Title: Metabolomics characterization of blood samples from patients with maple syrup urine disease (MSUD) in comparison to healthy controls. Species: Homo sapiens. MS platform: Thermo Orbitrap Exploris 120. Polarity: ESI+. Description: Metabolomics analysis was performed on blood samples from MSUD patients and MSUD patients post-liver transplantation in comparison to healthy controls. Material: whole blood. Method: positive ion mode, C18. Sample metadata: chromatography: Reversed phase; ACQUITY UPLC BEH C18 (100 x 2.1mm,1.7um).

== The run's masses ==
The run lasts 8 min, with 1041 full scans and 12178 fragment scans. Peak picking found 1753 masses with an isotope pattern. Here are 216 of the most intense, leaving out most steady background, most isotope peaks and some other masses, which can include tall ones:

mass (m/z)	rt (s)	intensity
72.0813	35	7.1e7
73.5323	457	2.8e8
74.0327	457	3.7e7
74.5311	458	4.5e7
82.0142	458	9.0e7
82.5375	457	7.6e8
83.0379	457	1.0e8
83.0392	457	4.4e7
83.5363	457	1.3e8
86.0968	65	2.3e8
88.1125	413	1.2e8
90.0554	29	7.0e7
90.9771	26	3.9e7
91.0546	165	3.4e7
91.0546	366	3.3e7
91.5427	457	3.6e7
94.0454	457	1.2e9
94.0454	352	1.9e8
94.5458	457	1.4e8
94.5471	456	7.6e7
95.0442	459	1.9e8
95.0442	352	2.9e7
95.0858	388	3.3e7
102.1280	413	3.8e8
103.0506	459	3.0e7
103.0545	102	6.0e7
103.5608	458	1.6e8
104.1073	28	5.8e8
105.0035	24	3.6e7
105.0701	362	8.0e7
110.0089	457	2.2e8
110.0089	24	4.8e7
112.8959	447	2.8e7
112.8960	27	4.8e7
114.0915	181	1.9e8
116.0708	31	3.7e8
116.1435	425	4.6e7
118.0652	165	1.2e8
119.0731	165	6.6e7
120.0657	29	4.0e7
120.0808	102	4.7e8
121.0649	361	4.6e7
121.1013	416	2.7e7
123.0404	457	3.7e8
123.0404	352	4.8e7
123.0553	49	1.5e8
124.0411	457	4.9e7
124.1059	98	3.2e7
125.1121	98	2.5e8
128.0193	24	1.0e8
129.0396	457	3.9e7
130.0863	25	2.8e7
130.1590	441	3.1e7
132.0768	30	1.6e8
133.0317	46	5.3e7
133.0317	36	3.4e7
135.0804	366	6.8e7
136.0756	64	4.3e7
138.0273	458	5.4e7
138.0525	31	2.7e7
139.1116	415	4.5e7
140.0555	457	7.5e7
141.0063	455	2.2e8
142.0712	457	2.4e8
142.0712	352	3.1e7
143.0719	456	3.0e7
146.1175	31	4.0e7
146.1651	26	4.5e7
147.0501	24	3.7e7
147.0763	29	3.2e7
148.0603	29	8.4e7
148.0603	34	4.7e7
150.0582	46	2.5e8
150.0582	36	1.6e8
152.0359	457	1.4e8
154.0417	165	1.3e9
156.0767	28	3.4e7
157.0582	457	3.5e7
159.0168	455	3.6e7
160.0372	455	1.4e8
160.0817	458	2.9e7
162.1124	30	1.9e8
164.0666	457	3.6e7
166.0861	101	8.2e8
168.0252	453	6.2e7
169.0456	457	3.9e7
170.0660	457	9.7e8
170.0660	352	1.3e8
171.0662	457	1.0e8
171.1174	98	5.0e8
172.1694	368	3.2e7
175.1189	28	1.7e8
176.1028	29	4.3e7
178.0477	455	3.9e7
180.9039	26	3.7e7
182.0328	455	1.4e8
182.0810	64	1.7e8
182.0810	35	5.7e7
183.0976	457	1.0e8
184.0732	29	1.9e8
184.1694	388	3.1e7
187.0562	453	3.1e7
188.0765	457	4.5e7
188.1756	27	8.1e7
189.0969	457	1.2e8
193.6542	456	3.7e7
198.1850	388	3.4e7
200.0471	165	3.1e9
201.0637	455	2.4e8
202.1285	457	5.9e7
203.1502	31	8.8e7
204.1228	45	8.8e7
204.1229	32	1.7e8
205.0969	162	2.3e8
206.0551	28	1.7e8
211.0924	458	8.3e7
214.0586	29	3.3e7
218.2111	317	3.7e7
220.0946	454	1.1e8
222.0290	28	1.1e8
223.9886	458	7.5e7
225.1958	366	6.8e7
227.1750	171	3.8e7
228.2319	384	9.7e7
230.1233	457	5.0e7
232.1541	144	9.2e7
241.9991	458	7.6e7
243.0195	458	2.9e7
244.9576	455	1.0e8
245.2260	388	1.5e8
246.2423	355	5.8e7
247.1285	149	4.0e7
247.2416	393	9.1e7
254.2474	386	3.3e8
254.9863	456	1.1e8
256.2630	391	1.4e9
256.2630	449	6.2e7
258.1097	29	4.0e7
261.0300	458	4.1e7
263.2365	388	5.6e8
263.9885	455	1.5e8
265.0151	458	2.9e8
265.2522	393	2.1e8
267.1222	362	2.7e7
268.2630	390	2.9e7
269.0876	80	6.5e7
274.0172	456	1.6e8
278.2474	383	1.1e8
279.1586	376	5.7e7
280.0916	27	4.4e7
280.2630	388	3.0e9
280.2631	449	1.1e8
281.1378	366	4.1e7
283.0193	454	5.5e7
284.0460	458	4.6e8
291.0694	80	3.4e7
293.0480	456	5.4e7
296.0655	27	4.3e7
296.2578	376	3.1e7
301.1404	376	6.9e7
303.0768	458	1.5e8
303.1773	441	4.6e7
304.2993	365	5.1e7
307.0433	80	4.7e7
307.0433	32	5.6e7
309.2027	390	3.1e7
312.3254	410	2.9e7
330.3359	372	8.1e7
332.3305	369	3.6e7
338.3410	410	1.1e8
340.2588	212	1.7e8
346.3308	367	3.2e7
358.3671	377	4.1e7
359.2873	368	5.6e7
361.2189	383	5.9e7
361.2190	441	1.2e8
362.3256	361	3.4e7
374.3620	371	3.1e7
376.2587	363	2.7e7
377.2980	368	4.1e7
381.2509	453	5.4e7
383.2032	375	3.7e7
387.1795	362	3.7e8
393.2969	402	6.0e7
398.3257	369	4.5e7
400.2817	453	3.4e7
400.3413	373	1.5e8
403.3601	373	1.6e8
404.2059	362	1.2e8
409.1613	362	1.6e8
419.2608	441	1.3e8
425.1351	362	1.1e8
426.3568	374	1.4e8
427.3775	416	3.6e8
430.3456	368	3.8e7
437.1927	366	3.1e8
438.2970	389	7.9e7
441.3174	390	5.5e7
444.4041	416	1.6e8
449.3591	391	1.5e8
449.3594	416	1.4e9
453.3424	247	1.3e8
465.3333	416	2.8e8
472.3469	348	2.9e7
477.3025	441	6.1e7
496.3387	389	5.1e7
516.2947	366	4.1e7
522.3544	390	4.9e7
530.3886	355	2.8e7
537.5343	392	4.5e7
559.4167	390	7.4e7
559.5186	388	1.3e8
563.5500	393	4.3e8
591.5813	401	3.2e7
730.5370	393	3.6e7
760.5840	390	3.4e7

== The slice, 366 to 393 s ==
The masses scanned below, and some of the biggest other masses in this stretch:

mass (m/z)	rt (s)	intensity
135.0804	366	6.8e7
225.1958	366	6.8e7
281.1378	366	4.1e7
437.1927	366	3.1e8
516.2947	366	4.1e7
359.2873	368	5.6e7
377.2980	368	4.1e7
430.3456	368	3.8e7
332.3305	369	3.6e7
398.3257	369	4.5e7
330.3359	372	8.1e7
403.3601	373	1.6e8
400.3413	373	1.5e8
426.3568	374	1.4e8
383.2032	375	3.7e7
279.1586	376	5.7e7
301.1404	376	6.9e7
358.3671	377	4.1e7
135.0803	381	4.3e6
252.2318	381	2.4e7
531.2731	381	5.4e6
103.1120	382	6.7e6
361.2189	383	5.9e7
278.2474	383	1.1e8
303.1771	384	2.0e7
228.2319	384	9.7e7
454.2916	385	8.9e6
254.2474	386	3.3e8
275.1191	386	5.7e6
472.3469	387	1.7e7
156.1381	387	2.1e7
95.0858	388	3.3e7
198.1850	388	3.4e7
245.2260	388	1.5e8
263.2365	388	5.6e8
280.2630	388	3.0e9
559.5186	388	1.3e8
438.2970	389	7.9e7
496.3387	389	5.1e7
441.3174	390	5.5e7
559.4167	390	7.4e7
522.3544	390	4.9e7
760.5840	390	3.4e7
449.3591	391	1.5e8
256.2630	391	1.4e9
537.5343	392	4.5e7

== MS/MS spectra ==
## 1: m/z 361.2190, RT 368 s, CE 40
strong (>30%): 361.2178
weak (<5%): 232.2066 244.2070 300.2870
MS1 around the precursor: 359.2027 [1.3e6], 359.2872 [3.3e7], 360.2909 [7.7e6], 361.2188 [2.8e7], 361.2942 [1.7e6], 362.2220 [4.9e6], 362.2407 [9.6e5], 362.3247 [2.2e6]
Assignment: Composition C16H34NaO7+; not identified further. Another ion of the same compound would help confirm this.

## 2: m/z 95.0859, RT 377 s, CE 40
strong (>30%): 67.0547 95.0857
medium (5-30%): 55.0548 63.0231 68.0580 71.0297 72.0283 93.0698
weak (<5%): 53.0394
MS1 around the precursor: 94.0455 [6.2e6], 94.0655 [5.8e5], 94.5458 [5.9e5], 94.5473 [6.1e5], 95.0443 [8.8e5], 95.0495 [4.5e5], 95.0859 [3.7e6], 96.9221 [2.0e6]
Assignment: Ion formula probably C7H11+. Confidence 0.90.
Assigned peaks:
- 53.0394 = C4H5+ (C3H6 lost)
- 55.0548 = C4H7+ (C3H4 lost)
- 67.0547 = C5H7+ (C2H4 lost)
- 95.0857 = C7H11+ (precursor)

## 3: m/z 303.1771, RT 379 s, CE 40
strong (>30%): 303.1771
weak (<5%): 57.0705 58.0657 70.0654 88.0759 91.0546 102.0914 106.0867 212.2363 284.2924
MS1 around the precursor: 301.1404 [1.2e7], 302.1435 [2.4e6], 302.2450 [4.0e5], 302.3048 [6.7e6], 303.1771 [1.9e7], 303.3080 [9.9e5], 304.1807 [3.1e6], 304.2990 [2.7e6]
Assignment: Low-mass fragments fit 106.0867 C4H12NO2+, 102.0914 C5H12NO+, 91.0546 C7H7+, 88.0759 C4H10NO+, 70.0654 C4H8N+, 58.0657 C3H8N+, 57.0705 C4H9+. Possible markers: 91.0546 (benzyl or tropylium), 70.0654 (proline immonium).

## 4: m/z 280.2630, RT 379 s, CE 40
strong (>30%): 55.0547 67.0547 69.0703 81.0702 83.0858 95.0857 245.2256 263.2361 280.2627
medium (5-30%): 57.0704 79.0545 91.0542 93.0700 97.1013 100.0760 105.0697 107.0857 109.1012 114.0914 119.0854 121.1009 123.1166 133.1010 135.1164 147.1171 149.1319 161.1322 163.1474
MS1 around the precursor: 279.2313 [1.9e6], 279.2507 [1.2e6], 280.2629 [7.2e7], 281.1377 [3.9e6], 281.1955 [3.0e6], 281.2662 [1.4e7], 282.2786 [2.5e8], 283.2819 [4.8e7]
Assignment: Composition C18H34NO+; not identified further. Confidence 1.00. Likely class: Fatty Acyls.
Assigned peaks:
- 55.0547 = C4H7+
- 57.0704 = C4H9+
- 67.0547 = C5H7+
- 69.0703 = C5H9+
- 79.0545 = C6H7+
- 81.0702 = C6H9+
- 83.0858 = C6H11+
- 91.0542 = C7H7+
- 93.0700 = C7H9+
- 95.0857 = C7H11+
- 97.1013 = C7H13+
- 100.0760 = C5H10NO+
- 105.0697 = C8H9+
- 107.0857 = C8H11+
- 109.1012 = C8H13+
- 114.0914 = C6H12NO+
- 119.0854 = C9H11+
- 121.1009 = C9H13+
- 123.1166 = C9H15+
- 133.1010 = C10H13+
- 135.1164 = C10H15+
- 147.1171 = C11H15+
- 149.1319 = C11H17+
- 163.1474 = C12H19+
- 280.2627 = C18H34NO+ (precursor)

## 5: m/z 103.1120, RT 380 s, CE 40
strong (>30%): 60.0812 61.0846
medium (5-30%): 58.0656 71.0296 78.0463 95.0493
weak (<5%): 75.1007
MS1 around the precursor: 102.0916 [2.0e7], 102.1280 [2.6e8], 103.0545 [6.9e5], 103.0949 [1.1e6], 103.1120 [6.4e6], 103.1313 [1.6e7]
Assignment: Low-mass fragments fit 60.0812 C3H10N+, 58.0656 C3H8N+. The spectrum may be mixed.

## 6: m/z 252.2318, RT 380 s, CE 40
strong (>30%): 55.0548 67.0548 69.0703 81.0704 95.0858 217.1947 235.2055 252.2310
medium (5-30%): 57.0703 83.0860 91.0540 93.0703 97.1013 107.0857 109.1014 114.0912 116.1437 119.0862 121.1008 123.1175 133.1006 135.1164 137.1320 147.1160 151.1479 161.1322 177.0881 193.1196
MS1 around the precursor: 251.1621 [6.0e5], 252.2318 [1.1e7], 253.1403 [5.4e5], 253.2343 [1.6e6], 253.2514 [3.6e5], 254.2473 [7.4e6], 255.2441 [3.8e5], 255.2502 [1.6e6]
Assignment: A weak lead: FA 16:2 amide, C16H29NO, [M+H]+. Confidence 0.53.
Assigned peaks:
- 55.0548 = C4H7+
- 57.0703 = C4H9+
- 67.0548 = C5H7+
- 69.0703 = C5H9+
- 81.0704 = C6H9+
- 83.0860 = C6H11+
- 91.0540 = C7H7+
- 93.0703 = C7H9+
- 95.0858 = C7H11+
- 97.1013 = C7H13+
- 107.0857 = C8H11+
- 109.1014 = C8H13+
- 114.0912 = C6H12NO+
- 116.1437 = C7H18N+
- 119.0862 = C9H11+
- 121.1008 = C9H13+
- 123.1175 = C9H15+
- 133.1006 = C10H13+
- 135.1164 = C10H15+
- 137.1320 = C10H17+
- 151.1479 = C11H19+
- 217.1947 = C16H25+ (H2O + NH3 lost)
- 235.2055 = C16H27O+ (NH3 lost)
- 252.2310 = C16H30NO+ (precursor)

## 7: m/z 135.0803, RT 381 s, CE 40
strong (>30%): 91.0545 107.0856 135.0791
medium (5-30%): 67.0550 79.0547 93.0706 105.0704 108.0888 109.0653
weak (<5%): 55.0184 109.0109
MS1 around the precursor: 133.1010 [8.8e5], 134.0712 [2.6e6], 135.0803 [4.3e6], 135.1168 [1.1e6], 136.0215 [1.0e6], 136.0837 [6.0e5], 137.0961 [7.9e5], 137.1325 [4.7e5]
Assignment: Composition C9H11O+; not identified further. Confidence 1.00. Likely class: Benzene and substituted derivatives. May be an in-source fragment.
Assigned peaks:
- 55.0184 = C3H3O+ (C6H8 lost)
- 67.0550 = C5H7+ (C4H4O lost)
- 79.0547 = C6H7+ (C3H4O lost)
- 91.0545 = C7H7+ (C2H4O lost)
- 93.0706 = C7H9+ (C2H2O lost)
- 105.0704 = C8H9+ (CH2O lost)
- 107.0856 = C8H11+ (CO lost)
- 109.0653 = C7H9O+ (C2H2 lost)
- 135.0791 = C9H11O+ (precursor)

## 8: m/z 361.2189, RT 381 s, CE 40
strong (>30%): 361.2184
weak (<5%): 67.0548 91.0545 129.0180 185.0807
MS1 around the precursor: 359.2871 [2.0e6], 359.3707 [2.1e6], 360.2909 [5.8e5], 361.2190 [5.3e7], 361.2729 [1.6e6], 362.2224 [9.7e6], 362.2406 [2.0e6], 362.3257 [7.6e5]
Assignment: Ion C16H34NaO7+, likely [M+Na]+ of C16H34O7; structure open. Another ion of the same compound would help confirm this. Confidence 0.92.
Assigned peaks:
- 67.0548 = C5H7+
- 91.0545 = C7H7+
- 129.0180 = C5H5O4+
- 185.0807 = C9H13O4+
- 361.2184 = C16H34NaO7+ (precursor)

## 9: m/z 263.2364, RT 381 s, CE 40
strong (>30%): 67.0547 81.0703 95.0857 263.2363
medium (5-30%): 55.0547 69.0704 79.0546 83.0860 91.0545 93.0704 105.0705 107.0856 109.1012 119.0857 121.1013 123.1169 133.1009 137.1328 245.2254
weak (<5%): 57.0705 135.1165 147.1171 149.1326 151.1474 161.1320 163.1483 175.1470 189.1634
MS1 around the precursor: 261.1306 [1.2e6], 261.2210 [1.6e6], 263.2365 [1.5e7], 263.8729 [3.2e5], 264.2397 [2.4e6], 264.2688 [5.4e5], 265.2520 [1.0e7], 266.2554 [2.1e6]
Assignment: Composition C18H31O+; not identified further. Confidence 1.00.
Assigned peaks:
- 55.0547 = C4H7+
- 57.0705 = C4H9+
- 67.0547 = C5H7+
- 69.0704 = C5H9+
- 79.0546 = C6H7+
- 81.0703 = C6H9+
- 83.0860 = C6H11+
- 91.0545 = C7H7+
- 93.0704 = C7H9+
- 95.0857 = C7H11+
- 105.0705 = C8H9+
- 107.0856 = C8H11+
- 109.1012 = C8H13+
- 119.0857 = C9H11+
- 121.1013 = C9H13+
- 123.1169 = C9H15+
- 133.1009 = C10H13+
- 135.1165 = C10H15+
- 137.1328 = C10H17+
- 147.1171 = C11H15+
- 149.1326 = C11H17+
- 151.1474 = C11H19+
- 161.1320 = C12H17+
- 163.1483 = C12H19+
- 189.1634 = C14H21+ (C4H10O lost)
- 263.2363 = C18H31O+ (precursor)

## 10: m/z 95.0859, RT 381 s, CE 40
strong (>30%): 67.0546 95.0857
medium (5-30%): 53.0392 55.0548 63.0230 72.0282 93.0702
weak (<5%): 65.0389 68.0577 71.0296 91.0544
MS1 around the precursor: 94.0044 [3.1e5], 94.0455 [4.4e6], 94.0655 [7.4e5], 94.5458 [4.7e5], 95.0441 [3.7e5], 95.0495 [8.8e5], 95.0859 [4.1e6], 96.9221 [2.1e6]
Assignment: Elutes with scan 4, which has this ion among its fragments, so it may be a piece broken off in the ion source. Without that clue: Composition C7H11+; not identified further. Confidence 1.00.
Chance of each structure for C7H12O [M+H-H2O]+:
- 2E,4Z-Heptadien-1-ol, CCC=CC=CCO (0.13)
- other (0.87)
Assigned peaks:
- 53.0392 = C4H5+ (C3H6 lost)
- 55.0548 = C4H7+ (C3H4 lost)
- 65.0389 = C5H5+ (C2H6 lost)
- 67.0546 = C5H7+ (C2H4 lost)
- 95.0857 = C7H11+ (precursor)

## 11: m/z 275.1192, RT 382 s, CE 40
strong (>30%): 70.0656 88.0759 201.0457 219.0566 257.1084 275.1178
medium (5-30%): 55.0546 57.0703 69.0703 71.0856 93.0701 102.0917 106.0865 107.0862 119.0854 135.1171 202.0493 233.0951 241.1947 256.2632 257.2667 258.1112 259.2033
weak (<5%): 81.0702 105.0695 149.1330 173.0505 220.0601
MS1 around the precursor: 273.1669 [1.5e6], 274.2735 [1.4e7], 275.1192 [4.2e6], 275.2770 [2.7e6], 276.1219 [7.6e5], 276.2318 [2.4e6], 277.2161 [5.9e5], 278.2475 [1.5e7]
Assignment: Precursor loses H2O to 257.1084, C4H8 to 219.0566. Low-mass fragments fit 149.1330 C11H17+, 135.1171 C10H15+, 119.0854 C9H11+, 107.0862 C8H11+, 106.0865 C4H12NO2+, 105.0695 C8H9+, 102.0917 C5H12NO+, 93.0701 C7H9+, 88.0759 C4H10NO+, 81.0702 C6H9+, 71.0856 C5H11+, 70.0656 C4H8N+, 69.0703 C5H9+, 57.0703 C4H9+, 55.0546 C4H7+. Possible markers: 70.0656 (proline immonium).

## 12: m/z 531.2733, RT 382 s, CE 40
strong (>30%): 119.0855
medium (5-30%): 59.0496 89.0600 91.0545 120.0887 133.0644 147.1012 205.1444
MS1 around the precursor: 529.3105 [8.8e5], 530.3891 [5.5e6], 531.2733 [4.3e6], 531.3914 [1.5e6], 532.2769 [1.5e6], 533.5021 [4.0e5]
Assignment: Low-mass fragments fit 119.0855 C9H11+, 91.0545 C7H7+, 89.0600 C4H9O2+, 59.0496 C3H7O+. Possible markers: 89.0600 (polyethylene glycol unit).

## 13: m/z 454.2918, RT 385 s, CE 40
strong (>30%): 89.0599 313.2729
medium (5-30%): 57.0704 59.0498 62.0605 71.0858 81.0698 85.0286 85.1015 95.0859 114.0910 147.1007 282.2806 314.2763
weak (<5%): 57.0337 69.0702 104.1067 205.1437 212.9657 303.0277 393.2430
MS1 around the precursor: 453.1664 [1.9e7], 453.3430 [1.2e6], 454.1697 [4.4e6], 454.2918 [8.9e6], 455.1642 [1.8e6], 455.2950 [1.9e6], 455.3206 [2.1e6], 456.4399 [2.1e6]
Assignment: LPE 16:0, C21H44NO7P, [M+H]+; lysophosphatidylethanolamine by its class-specific fragments.
Assigned peaks:
- 57.0337 = C3H5O+
- 57.0704 = C4H9+
- 59.0498 = C3H7O+
- 62.0605 = C2H8NO+
- 69.0702 = C5H9+
- 71.0858 = C5H11+
- 81.0698 = C6H9+
- 85.0286 = C4H5O2+
- 85.1015 = C6H13+
- 89.0599 = C4H9O2+
- 95.0859 = C7H11+
- 114.0910 = C6H12NO+
- 205.1437 = C10H21O4+
- 313.2729 = C19H37O3+

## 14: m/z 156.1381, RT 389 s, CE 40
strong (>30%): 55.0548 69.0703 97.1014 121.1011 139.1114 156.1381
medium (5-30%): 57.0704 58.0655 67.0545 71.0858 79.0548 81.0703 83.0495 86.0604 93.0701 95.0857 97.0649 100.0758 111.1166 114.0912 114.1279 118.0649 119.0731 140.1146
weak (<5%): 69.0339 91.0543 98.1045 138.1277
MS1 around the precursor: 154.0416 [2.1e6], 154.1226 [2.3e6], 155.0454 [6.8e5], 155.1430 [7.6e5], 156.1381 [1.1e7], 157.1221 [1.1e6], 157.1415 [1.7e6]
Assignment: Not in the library, but it fragments like Allyl hexanoate (C=CCOC(=O)CCCCC) offset by -0.9840 = +HN -O. Ion C9H18NO+, neutral C9H17NO. Suggests O replaced by NH (such as acid to amide). The formula is firmer than the structure.
Assigned peaks:
- 55.0548 = C4H7+
- 57.0704 = C4H9+ (C5H9NO lost)
- 58.0655 = C3H8N+ (C6H10O lost)
- 67.0545 = C5H7+ (C4H11NO lost)
- 69.0339 = C4H5O+ (C5H13N lost)
- 69.0703 = C5H9+ (C4H9NO lost)
- 71.0858 = C5H11+ (C4H7NO lost)
- 79.0548 = C6H7+
- 81.0703 = C6H9+ (C3H9NO lost)
- 83.0495 = C5H7O+ (C4H11N lost)
- 86.0604 = C4H8NO+ (C5H10 lost)
- 93.0701 = C7H9+
- 95.0857 = C7H11+ (C2H7NO lost)
- 97.0649 = C6H9O+ (C3H9N lost)
- 97.1014 = C7H13+ (C2H5NO lost)
- 100.0758 = C5H10NO+ (C4H8 lost)
- 111.1166 = C8H15+ (CH3NO lost)
- 114.0912 = C6H12NO+ (C3H6 lost)
- 114.1279 = C7H16N+ (C2H2O lost)
- 121.1011 = C9H13+ (H2O + NH3 lost)
- 138.1277 = C9H16N+ (H2O lost)
- 139.1114 = C9H15O+ (NH3 lost)
- 156.1381 = C9H18NO+ (precursor)

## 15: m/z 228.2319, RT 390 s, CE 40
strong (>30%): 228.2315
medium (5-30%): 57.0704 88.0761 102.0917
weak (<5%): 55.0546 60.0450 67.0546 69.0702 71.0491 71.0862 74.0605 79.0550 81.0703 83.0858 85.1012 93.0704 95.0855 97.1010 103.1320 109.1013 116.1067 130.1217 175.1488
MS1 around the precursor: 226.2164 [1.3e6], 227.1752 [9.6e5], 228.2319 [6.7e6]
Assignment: Tetradecanamide, CCCCCCCCCCCCCC(N)=O or a close isomer (C14H29NO, [M+H]+). Confidence 0.92. Likely class: Fatty Acyls.
Assigned peaks:
- 55.0546 = C4H7+
- 57.0704 = C4H9+
- 60.0450 = C2H6NO+
- 67.0546 = C5H7+
- 69.0702 = C5H9+
- 71.0491 = C4H7O+
- 71.0862 = C5H11+
- 74.0605 = C3H8NO+
- 79.0550 = C6H7+
- 81.0703 = C6H9+
- 83.0858 = C6H11+
- 85.1012 = C6H13+
- 88.0761 = C4H10NO+
- 93.0704 = C7H9+
- 95.0855 = C7H11+
- 97.1010 = C7H13+
- 102.0917 = C5H12NO+
- 109.1013 = C8H13+
- 116.1067 = C6H14NO+
- 228.2315 = C14H30NO+ (precursor)

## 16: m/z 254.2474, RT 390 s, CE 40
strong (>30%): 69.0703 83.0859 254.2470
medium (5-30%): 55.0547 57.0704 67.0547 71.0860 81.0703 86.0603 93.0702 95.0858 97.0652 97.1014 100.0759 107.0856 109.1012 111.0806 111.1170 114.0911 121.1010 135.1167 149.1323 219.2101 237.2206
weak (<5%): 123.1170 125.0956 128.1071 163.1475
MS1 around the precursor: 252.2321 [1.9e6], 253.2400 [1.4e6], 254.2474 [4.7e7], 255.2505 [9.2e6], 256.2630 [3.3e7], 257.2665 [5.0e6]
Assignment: Composition C16H32NO+; not identified further. Confidence 1.00. Likely class: Fatty Acyls.
Assigned peaks:
- 55.0547 = C4H7+
- 57.0704 = C4H9+
- 67.0547 = C5H7+
- 69.0703 = C5H9+
- 71.0860 = C5H11+
- 81.0703 = C6H9+
- 83.0859 = C6H11+
- 86.0603 = C4H8NO+
- 93.0702 = C7H9+
- 95.0858 = C7H11+
- 97.0652 = C6H9O+
- 97.1014 = C7H13+
- 100.0759 = C5H10NO+
- 107.0856 = C8H11+
- 109.1012 = C8H13+
- 111.0806 = C7H11O+
- 111.1170 = C8H15+
- 114.0911 = C6H12NO+
- 121.1010 = C9H13+
- 123.1170 = C9H15+
- 125.0956 = C8H13O+
- 128.1071 = C7H14NO+
- 135.1167 = C10H15+
- 219.2101 = C16H27+ (H2O + NH3 lost)
- 237.2206 = C16H29O+ (NH3 lost)
- 254.2470 = C16H32NO+ (precursor)

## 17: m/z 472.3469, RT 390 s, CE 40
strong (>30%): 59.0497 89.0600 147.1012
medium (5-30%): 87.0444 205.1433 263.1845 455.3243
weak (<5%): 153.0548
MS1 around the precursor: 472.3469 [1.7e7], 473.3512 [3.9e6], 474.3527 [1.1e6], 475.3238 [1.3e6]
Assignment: Ion C22H50NO9+, likely [M+NH4]+ of C22H46O9; structure open. Confidence 0.99.
Assigned peaks:
- 59.0497 = C3H7O+
- 87.0444 = C4H7O2+
- 89.0600 = C4H9O2+
- 147.1012 = C7H15O3+
- 153.0548 = C8H9O3+
- 205.1433 = C10H21O4+

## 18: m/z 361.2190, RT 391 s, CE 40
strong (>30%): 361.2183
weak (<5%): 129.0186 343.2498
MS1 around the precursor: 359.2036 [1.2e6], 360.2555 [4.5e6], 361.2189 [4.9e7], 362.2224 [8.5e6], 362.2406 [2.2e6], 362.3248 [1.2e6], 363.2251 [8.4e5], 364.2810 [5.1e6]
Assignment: Ion C16H34NaO7+, likely [M+Na]+ of C16H34O7; structure open. Confidence 0.92. Likely class: Organooxygen compounds. Another ion of the same compound would help confirm this.
Assigned peaks:
- 129.0186 = C5H5O4+
- 361.2183 = C16H34NaO7+ (precursor)

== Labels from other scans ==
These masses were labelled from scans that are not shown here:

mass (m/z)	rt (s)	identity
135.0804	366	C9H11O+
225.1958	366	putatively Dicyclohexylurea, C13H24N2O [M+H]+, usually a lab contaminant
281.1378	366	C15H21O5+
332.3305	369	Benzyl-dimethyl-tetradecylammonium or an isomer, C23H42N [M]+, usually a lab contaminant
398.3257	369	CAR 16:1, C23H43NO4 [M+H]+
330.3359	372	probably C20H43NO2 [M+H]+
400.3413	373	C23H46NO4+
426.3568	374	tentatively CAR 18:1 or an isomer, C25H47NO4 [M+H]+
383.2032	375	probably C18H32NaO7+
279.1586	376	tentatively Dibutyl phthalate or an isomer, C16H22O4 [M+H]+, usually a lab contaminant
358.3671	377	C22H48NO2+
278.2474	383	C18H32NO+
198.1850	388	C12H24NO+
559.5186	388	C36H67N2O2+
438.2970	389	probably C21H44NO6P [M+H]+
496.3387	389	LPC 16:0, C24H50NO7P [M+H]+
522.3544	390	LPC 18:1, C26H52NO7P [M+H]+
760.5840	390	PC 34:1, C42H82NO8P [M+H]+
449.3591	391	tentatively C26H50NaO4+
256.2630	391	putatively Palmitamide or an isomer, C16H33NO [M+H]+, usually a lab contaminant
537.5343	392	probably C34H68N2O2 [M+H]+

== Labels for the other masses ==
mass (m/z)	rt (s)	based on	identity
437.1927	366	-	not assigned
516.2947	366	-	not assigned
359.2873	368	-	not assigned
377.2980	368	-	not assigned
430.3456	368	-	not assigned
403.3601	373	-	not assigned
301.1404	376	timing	probably [M+Na]+ of the molecule that gives 279.1586 (tentatively Dibutyl phthalate or an isomer), usually a lab contaminant
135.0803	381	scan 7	C9H11O+
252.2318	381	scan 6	tentatively FA 16:2 amide, C16H29NO [M+H]+
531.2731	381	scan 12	not assigned
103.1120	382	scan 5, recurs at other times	not assigned (perhaps background, or a peak's tail)
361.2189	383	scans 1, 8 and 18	probably C16H34O7 [M+Na]+
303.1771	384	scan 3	not assigned
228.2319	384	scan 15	Tetradecanamide or an isomer, C14H29NO [M+H]+, usually a lab contaminant
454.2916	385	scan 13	LPE 16:0, C21H44NO7P [M+H]+
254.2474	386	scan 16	C16H32NO+
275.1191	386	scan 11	not assigned
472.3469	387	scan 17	probably C22H46O9 [M+NH4]+
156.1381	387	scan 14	C9H18NO+
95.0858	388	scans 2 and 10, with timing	C7H11+, probably an in-source fragment of the molecule that gives 280.2630 (C18H34NO+)
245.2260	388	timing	probably [M+H-H2O]+ of the molecule that gives 263.2365 (C18H30O)
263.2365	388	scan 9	C18H31O+, which with 280.2630 and 245.2260 fits [M+H]+ of C18H30O
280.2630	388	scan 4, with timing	probably [M+NH4]+ of the molecule that gives 263.2365 (C18H30O)
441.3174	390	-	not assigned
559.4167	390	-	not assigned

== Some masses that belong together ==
- At 376 s, 2 masses probably come from one molecule, tentatively Dibutyl phthalate or an isomer (C16H22O4), usually a lab contaminant: 279.1586 [M+H]+ and 301.1404 [M+Na]+.
- At 388 s, 3 masses probably come from one molecule, C18H30O: 263.2365 [M+H]+, 280.2630 [M+NH4]+ and 245.2260 [M+H-H2O]+.